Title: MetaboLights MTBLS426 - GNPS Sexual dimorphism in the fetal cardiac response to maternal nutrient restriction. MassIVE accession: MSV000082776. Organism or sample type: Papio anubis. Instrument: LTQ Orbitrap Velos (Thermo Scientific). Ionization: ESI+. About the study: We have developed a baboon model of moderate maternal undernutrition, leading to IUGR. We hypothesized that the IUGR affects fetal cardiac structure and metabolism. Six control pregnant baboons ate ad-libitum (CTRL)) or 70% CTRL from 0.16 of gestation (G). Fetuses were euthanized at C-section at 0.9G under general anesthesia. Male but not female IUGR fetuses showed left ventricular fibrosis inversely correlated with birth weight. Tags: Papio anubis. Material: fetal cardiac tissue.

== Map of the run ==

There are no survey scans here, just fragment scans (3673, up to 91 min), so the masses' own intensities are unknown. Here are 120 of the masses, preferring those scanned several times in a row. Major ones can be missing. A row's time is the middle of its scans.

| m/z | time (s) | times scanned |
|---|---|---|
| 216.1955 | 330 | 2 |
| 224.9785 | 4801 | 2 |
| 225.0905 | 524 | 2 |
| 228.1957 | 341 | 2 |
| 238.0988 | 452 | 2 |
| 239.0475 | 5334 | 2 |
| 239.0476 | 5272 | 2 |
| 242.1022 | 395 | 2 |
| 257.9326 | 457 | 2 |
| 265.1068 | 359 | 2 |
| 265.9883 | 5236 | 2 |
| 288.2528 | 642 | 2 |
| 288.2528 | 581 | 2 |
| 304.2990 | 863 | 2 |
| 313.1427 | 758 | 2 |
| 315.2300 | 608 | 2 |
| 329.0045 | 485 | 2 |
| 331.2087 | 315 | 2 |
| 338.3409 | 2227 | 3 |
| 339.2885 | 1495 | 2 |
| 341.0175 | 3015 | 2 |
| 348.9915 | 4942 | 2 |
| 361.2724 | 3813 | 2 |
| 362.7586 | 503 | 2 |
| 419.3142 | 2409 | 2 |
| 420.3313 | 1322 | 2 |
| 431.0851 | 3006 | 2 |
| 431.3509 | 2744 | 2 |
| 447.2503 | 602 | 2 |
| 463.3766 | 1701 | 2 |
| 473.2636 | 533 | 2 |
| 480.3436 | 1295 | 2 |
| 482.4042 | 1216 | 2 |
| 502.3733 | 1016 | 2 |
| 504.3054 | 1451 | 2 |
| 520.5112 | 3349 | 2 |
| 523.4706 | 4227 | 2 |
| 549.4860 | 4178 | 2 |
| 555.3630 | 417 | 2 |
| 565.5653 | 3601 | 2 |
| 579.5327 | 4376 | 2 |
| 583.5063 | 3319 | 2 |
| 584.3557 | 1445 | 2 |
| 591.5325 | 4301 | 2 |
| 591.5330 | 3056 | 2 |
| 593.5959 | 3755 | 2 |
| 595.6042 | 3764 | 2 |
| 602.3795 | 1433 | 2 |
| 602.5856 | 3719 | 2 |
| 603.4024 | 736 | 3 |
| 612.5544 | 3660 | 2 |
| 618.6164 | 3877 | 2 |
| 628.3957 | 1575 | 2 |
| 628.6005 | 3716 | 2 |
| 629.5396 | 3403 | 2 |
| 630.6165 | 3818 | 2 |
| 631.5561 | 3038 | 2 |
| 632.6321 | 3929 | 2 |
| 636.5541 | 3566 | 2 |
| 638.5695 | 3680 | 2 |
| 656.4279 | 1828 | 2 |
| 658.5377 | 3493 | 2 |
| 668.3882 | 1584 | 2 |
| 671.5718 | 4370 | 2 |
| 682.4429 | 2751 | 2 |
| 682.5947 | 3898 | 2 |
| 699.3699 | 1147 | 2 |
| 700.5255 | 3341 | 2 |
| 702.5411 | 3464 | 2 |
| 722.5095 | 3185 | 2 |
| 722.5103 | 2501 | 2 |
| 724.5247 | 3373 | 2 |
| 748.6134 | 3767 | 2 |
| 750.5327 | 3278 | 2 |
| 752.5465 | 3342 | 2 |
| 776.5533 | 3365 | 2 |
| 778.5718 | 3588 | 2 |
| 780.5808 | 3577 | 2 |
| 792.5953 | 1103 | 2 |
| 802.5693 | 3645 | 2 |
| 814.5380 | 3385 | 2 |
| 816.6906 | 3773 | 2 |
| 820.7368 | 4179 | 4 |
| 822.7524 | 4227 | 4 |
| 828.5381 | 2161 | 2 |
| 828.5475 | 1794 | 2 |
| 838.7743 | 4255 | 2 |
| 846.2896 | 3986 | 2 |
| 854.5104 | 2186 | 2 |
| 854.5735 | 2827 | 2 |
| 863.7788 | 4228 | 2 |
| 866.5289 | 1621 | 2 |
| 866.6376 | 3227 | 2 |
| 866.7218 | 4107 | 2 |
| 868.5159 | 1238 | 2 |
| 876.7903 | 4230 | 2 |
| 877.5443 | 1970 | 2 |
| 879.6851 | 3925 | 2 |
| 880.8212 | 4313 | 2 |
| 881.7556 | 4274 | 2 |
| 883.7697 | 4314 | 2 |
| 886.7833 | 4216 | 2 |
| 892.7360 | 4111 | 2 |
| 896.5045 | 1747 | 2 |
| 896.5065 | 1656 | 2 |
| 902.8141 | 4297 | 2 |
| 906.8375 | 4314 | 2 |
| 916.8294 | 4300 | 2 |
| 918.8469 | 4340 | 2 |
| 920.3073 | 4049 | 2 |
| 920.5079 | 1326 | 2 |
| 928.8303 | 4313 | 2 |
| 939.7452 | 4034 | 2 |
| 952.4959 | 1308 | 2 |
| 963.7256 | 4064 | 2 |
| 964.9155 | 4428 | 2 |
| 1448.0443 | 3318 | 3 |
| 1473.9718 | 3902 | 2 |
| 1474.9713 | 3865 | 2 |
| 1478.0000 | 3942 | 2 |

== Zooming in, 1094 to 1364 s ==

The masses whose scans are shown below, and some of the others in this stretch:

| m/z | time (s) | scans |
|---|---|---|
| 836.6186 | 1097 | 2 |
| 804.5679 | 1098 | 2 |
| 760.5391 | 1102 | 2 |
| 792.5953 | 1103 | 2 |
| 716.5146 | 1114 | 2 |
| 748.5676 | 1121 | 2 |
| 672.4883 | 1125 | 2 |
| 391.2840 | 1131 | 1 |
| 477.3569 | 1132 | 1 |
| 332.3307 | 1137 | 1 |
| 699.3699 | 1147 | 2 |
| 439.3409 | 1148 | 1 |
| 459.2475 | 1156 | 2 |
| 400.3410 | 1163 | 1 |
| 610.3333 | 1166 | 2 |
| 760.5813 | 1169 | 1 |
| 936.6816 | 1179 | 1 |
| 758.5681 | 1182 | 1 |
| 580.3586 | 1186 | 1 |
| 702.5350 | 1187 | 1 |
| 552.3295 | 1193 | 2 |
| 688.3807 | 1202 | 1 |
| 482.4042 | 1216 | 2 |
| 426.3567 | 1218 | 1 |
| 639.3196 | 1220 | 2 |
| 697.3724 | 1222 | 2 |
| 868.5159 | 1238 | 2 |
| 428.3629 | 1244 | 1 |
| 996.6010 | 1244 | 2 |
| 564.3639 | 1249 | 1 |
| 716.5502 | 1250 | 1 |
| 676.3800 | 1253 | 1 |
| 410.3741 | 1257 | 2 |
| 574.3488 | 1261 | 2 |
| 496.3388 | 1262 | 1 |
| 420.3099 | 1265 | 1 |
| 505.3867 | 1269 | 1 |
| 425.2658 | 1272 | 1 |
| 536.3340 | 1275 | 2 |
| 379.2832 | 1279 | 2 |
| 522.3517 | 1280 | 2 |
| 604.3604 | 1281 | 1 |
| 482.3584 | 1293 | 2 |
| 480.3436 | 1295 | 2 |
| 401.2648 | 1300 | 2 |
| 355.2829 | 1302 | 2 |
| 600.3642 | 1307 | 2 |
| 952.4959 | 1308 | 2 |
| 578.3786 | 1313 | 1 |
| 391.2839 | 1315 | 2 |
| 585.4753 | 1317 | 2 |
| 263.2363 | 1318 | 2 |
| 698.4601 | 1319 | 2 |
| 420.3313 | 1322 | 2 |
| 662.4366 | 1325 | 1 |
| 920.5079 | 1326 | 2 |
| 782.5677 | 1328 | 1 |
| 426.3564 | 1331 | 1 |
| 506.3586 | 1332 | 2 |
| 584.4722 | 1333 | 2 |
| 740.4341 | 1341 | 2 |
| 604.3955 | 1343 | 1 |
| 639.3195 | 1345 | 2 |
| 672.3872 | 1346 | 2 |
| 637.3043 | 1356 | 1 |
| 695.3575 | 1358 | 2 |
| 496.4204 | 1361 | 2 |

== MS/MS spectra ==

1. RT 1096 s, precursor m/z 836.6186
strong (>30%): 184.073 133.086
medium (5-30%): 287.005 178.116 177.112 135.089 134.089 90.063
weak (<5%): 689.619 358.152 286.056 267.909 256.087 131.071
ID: PC 40:5, C48H86NO8P, [M+H]+; phosphatidylcholine by its class-specific fragments. Only the total of carbons and double bonds is known.
Peak formulas, by exact mass:
- 184.073 C5H15NO4P+

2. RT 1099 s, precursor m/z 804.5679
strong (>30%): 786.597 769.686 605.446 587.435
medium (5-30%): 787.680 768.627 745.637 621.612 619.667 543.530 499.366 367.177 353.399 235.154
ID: Tentative composition C39H82NO15+. This scan alone may not settle the call.

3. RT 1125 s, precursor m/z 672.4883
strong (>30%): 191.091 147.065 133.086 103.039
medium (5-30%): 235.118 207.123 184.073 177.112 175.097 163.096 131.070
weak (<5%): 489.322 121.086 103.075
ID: Ion C33H70NO12+, likely [M+NH4]+ of C33H66O12; structure open. Confidence 0.97.
Peak formulas, by exact mass:
- 235.118 C10H19O6+
- 207.123 C9H19O5+
- 191.091 C8H15O5+
- 177.112 C8H17O4+
- 175.097 C8H15O4+
- 163.096 C7H15O4+
- 147.065 C6H11O4+
- 133.086 C6H13O3+
- 131.070 C6H11O3+
- 103.075 C5H11O2+
- 103.039 C4H7O3+
Candidates for C33H66O12 [M+NH4]+, with the chance of each:
- CCCCCCCCCCCCCOCCOCCOCCOCCOCCOCCOCCOCCOCCOCC(=O)O, p=0.19
- CCCCCCCCCCCCCOC(=O)COCCOCCOCCOCCOCCOCCOCCOCCOCCO (in silico), p=0.04
- none of these, p=0.77

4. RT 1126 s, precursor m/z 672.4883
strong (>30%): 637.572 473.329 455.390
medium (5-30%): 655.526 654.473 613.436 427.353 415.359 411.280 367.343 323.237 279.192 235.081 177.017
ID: Ion formula C33H70NO12+; adduct and structure open. This scan alone may not settle the call.

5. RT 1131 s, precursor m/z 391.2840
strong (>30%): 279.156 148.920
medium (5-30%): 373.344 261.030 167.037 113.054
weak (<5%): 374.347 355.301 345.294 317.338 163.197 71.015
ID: Tentative composition C24H39O4+. Some main peaks are unassigned, so the spectrum may be mixed.

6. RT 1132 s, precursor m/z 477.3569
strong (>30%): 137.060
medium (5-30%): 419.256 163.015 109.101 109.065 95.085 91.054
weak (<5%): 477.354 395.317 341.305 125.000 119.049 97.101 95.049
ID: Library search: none. Tentative formulas, best first: C29H49O5+, score 0.76. Assuming C29H49O5+: fragment formulas: 137.060 C8H9O2+, 119.049 C8H7O+, 109.101 C8H13+, 109.065 C7H9O+, 95.085 C7H11+, 91.054 C7H7+.

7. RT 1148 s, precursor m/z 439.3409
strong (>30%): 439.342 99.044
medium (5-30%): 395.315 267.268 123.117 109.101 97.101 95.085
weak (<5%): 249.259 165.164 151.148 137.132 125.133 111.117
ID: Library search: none. Tentative formulas, best first: C26H47O5+, score 0.89. Top candidate: [M+H]+ of C26H46O5. Assuming C26H47O5+: peaks explained: 395.315 C24H43O4+, 267.268 C18H35O+, 249.259 C18H33+, 137.132 C10H17+, 123.117 C9H15+, 111.117 C8H15+, 109.101 C8H13+, 99.044 C5H7O2+, 97.101 C7H13+, 95.085 C7H11+.

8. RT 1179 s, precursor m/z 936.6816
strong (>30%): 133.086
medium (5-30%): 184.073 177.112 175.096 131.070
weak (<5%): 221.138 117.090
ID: Tentative composition C46H98NO17+. Confidence 0.58.
Peak formulas, by exact mass:
- 177.112 C8H17O4+
- 175.096 C8H15O4+
- 133.086 C6H13O3+
- 131.070 C6H11O3+
Candidates for C46H94O17 [M+NH4]+, with the chance of each:
- CCCCCCCCCCCCCCOCCOCCOCCOCCOCCOCCOCCOCCOCCOCCOCCOCCOCCOCCOCCOCCO, p=0.45
- none of these, p=0.55

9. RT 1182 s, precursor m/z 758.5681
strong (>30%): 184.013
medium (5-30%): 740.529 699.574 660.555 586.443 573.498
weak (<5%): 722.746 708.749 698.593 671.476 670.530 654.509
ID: Tentative composition C42H81NO8P+. Confidence 0.84. Likely class: Glycerophospholipids.
Peak formulas, by exact mass:
- 660.555 C41H74NO5+
- 586.443 C29H65NO8P+
- 573.498 C34H70O4P+

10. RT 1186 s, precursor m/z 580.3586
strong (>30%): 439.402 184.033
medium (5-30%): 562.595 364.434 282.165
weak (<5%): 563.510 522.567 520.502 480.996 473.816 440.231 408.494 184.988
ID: Tentative composition C28H55NO9P+. This scan alone may not settle the call.

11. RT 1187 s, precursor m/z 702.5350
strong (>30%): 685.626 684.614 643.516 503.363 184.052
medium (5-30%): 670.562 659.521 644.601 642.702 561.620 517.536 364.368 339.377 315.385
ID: Tentative composition C35H76NO12+. This scan alone may not settle the call. Some main peaks are unassigned, so the spectrum may be mixed.

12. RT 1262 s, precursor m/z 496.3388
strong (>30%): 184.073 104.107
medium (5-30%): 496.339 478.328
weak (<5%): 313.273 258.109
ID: Lipid: LPC 16:0 (C24H50NO7P, [M+H]+).
Peak formulas, by exact mass:
- 496.339 C24H51NO7P+ precursor
- 478.328 C24H49NO6P+ loss of H2O
- 184.073 C5H15NO4P+
- 104.107 C5H14NO+

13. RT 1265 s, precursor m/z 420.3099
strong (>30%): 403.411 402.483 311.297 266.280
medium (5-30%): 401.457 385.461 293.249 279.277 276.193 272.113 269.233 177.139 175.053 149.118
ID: Tentative composition C25H42NO4+. Some main peaks are unassigned, so the spectrum may be mixed.

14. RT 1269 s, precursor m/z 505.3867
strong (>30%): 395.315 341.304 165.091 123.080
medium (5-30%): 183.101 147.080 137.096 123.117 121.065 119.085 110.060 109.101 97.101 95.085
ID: Tentative composition C31H53O5+. Confidence 0.76.
Peak formulas, by exact mass:
- 395.315 C24H43O4+
- 341.304 C21H41O3+
- 183.101 C10H15O3+
- 165.091 C10H13O2+
- 147.080 C10H11O+
- 137.096 C9H13O+
- 123.117 C9H15+
- 123.080 C8H11O+
- 121.065 C8H9O+
- 119.085 C9H11+
- 109.101 C8H13+
- 97.101 C7H13+
- 95.085 C7H11+

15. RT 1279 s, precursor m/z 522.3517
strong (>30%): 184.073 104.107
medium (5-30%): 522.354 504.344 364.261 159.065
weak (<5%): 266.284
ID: Lipid: LPC 18:1 (C26H52NO7P, [M+H]+).
Peak formulas, by exact mass:
- 522.354 C26H53NO7P+ precursor
- 504.344 C26H51NO6P+ loss of H2O
- 364.261 C18H39NO4P+
- 184.073 C5H15NO4P+
- 159.065 C7H11O4+
- 104.107 C5H14NO+

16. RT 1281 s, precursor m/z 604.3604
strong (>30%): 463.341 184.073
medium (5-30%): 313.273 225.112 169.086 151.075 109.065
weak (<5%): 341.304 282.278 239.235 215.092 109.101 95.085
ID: Tentative composition C30H55NO9P+. Confidence 0.62.
Peak formulas, by exact mass:
- 463.341 C28H47O5+
- 313.273 C19H37O3+
- 225.112 C12H17O4+
- 184.073 C5H15NO4P+
- 169.086 C9H13O3+
- 151.075 C9H11O2+
- 109.065 C7H9O+
- 95.085 C7H11+

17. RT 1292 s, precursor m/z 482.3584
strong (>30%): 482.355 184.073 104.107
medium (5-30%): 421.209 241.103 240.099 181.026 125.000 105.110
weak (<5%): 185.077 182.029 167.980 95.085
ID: C24H52NO6P, seen as [M+H]+: LPC O-16:0. The spectrum gives chain length, not branching or attachment site.
Peak formulas, by exact mass:
- 482.355 C24H53NO6P+ precursor
- 240.099 C8H19NO5P+
- 184.073 C5H15NO4P+
- 181.026 C5H10O5P+
- 125.000 C2H6O4P+
- 104.107 C5H14NO+

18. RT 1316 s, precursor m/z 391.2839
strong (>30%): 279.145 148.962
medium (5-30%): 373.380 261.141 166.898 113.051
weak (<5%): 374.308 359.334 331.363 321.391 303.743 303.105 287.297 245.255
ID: Tentative composition C24H39O4+. This scan alone may not settle the call. Some main peaks are unassigned, so the spectrum may be mixed.

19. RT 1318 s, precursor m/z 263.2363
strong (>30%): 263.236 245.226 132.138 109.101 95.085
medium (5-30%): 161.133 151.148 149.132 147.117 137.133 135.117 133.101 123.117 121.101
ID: Ion formula C18H31O+; adduct and structure open. Confidence 1.00.
Peak formulas, by exact mass:
- 263.236 C18H31O+ precursor
- 245.226 C18H29+ loss of H2O
- 161.133 C12H17+
- 151.148 C11H19+
- 149.132 C11H17+
- 147.117 C11H15+
- 137.133 C10H17+
- 135.117 C10H15+
- 133.101 C10H13+
- 123.117 C9H15+
- 121.101 C9H13+
- 109.101 C8H13+
- 95.085 C7H11+

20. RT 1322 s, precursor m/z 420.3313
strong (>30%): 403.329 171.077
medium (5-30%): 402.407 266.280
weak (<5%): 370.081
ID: Tentative composition C22H46NO6+. Confidence 0.43.

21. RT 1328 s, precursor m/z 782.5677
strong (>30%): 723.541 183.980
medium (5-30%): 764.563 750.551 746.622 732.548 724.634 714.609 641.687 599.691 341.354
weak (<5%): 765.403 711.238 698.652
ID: Tentative composition C44H81NO8P+. Some main peaks are unassigned, so the spectrum may be mixed.

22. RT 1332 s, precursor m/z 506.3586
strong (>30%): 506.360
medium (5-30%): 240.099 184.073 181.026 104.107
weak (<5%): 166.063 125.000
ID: [M+H]+ of LPC O-18:2, C26H52NO6P. Confidence 0.93.
Peak formulas, by exact mass:
- 506.360 C26H53NO6P+ precursor
- 240.099 C8H19NO5P+
- 184.073 C5H15NO4P+
- 181.026 C5H10O5P+
- 125.000 C2H6O4P+
- 104.107 C5H14NO+

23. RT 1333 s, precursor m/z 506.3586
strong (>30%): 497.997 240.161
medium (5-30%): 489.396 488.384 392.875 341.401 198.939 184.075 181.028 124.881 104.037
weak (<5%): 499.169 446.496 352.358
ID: Tentative composition C26H53NO6P+.

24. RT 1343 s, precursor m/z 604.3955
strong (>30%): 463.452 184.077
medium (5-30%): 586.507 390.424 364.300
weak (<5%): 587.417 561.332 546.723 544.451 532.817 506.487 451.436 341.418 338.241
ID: Tentative composition C31H59NO8P+.

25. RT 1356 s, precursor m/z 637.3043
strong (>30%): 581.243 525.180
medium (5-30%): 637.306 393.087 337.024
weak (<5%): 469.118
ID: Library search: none. Tentative formulas, best first: C29H49O15+, score 0.88. Top candidate: [M+H]+ of C29H48O15. Assuming C29H49O15+: fragments: 581.243 C25H41O15+, 525.180 C21H33O15+, 469.118 C17H25O15+, 393.087 C11H21O15+. Neutral losses: C4H8 to 581.243.

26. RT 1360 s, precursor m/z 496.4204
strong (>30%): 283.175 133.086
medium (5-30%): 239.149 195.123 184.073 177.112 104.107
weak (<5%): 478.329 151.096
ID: Ion C26H58NO7+, likely [M+NH4]+ of C26H54O7; structure open. Confidence 0.96. Likely class: Organooxygen compounds.
Peak formulas, by exact mass:
- 283.175 C12H27O7+
- 239.149 C10H23O6+
- 195.123 C8H19O5+
Candidates for C26H54O7 [M+NH4]+, with the chance of each:
- 3,6,9,12,15,18-Hexaoxadotriacontan-1-ol, CCCCCCCCCCCCCCOCCOCCOCCOCCOCCOCCO, p=0.43
- CCCCCCCCCCCCC(C)OCCOCCOCCOCCOCCOCCO (in silico), p=0.07
- none of these, p=0.50

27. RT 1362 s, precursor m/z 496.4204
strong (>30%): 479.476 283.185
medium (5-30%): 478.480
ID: Ion formula C26H58NO7+; adduct and structure open. This scan alone may not settle the call. Some main peaks are unassigned, so the spectrum may be mixed.

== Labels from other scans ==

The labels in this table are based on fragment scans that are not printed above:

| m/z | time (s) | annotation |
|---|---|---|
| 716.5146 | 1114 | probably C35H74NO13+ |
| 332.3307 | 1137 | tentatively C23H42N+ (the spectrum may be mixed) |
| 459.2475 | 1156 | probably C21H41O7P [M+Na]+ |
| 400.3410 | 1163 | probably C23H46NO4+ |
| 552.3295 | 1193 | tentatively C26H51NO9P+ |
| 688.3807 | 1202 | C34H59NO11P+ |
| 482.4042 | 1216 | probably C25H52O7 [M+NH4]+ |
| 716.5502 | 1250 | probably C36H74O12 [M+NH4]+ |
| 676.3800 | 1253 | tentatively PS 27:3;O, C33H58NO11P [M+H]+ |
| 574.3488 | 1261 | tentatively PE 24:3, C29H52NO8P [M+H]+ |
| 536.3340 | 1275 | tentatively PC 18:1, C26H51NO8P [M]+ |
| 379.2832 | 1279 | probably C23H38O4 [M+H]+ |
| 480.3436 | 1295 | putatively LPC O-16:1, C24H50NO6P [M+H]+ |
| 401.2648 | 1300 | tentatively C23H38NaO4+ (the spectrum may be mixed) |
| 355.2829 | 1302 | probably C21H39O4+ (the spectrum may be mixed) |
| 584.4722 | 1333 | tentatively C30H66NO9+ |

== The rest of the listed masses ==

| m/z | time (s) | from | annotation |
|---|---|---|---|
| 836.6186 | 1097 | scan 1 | PC 40:5, C48H86NO8P [M+H]+ |
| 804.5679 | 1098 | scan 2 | tentatively C39H82NO15+ |
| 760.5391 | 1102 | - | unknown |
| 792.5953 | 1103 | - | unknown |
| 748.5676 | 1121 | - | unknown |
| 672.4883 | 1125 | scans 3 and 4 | probably C33H66O12 [M+NH4]+ |
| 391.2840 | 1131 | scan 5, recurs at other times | tentatively C24H39O4+ (the spectrum may be mixed) (perhaps background, or a peak's tail) |
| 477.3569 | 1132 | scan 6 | unknown |
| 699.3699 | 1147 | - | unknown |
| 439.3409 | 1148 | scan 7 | unknown |
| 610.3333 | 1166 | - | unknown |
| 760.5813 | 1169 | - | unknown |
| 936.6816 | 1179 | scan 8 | tentatively C46H98NO17+ |
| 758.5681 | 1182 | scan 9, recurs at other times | tentatively C42H81NO8P+ (perhaps background, or a peak's tail) |
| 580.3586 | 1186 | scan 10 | tentatively C28H55NO9P+ |
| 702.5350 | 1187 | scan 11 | tentatively C35H76NO12+ (the spectrum may be mixed) |
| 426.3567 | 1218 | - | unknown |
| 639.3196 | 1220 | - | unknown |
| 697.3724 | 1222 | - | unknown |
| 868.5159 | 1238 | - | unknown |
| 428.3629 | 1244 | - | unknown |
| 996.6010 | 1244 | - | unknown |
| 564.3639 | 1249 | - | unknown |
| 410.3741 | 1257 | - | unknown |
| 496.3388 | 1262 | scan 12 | LPC 16:0, C24H50NO7P [M+H]+ |
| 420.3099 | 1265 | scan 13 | tentatively C25H42NO4+ (the spectrum may be mixed) |
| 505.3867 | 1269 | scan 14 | tentatively C31H53O5+ |
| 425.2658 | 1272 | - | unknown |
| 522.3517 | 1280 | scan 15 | LPC 18:1, C26H52NO7P [M+H]+ |
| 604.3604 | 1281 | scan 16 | tentatively C30H55NO9P+ |
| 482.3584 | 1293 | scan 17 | putatively LPC O-16:0, C24H52NO6P [M+H]+ |
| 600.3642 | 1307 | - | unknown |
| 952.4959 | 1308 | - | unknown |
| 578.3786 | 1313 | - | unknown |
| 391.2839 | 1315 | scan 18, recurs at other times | tentatively C24H39O4+ (the spectrum may be mixed) (perhaps background, or a peak's tail) |
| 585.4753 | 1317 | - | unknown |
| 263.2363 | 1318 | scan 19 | C18H31O+ |
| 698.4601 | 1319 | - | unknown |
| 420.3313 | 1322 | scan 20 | tentatively C22H46NO6+ |
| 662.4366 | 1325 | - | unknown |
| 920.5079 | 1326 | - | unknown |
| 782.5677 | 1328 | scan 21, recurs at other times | tentatively C44H81NO8P+ (the spectrum may be mixed) (perhaps background, or a peak's tail) |
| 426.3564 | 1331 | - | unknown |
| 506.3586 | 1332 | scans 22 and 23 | LPC O-18:2, C26H52NO6P [M+H]+ |
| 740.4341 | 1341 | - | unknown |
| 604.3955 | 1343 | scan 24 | tentatively C31H59NO8P+ |
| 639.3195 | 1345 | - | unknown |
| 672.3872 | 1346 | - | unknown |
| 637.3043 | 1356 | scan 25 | unknown |
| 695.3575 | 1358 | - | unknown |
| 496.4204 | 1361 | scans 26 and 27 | probably C26H54O7 [M+NH4]+ |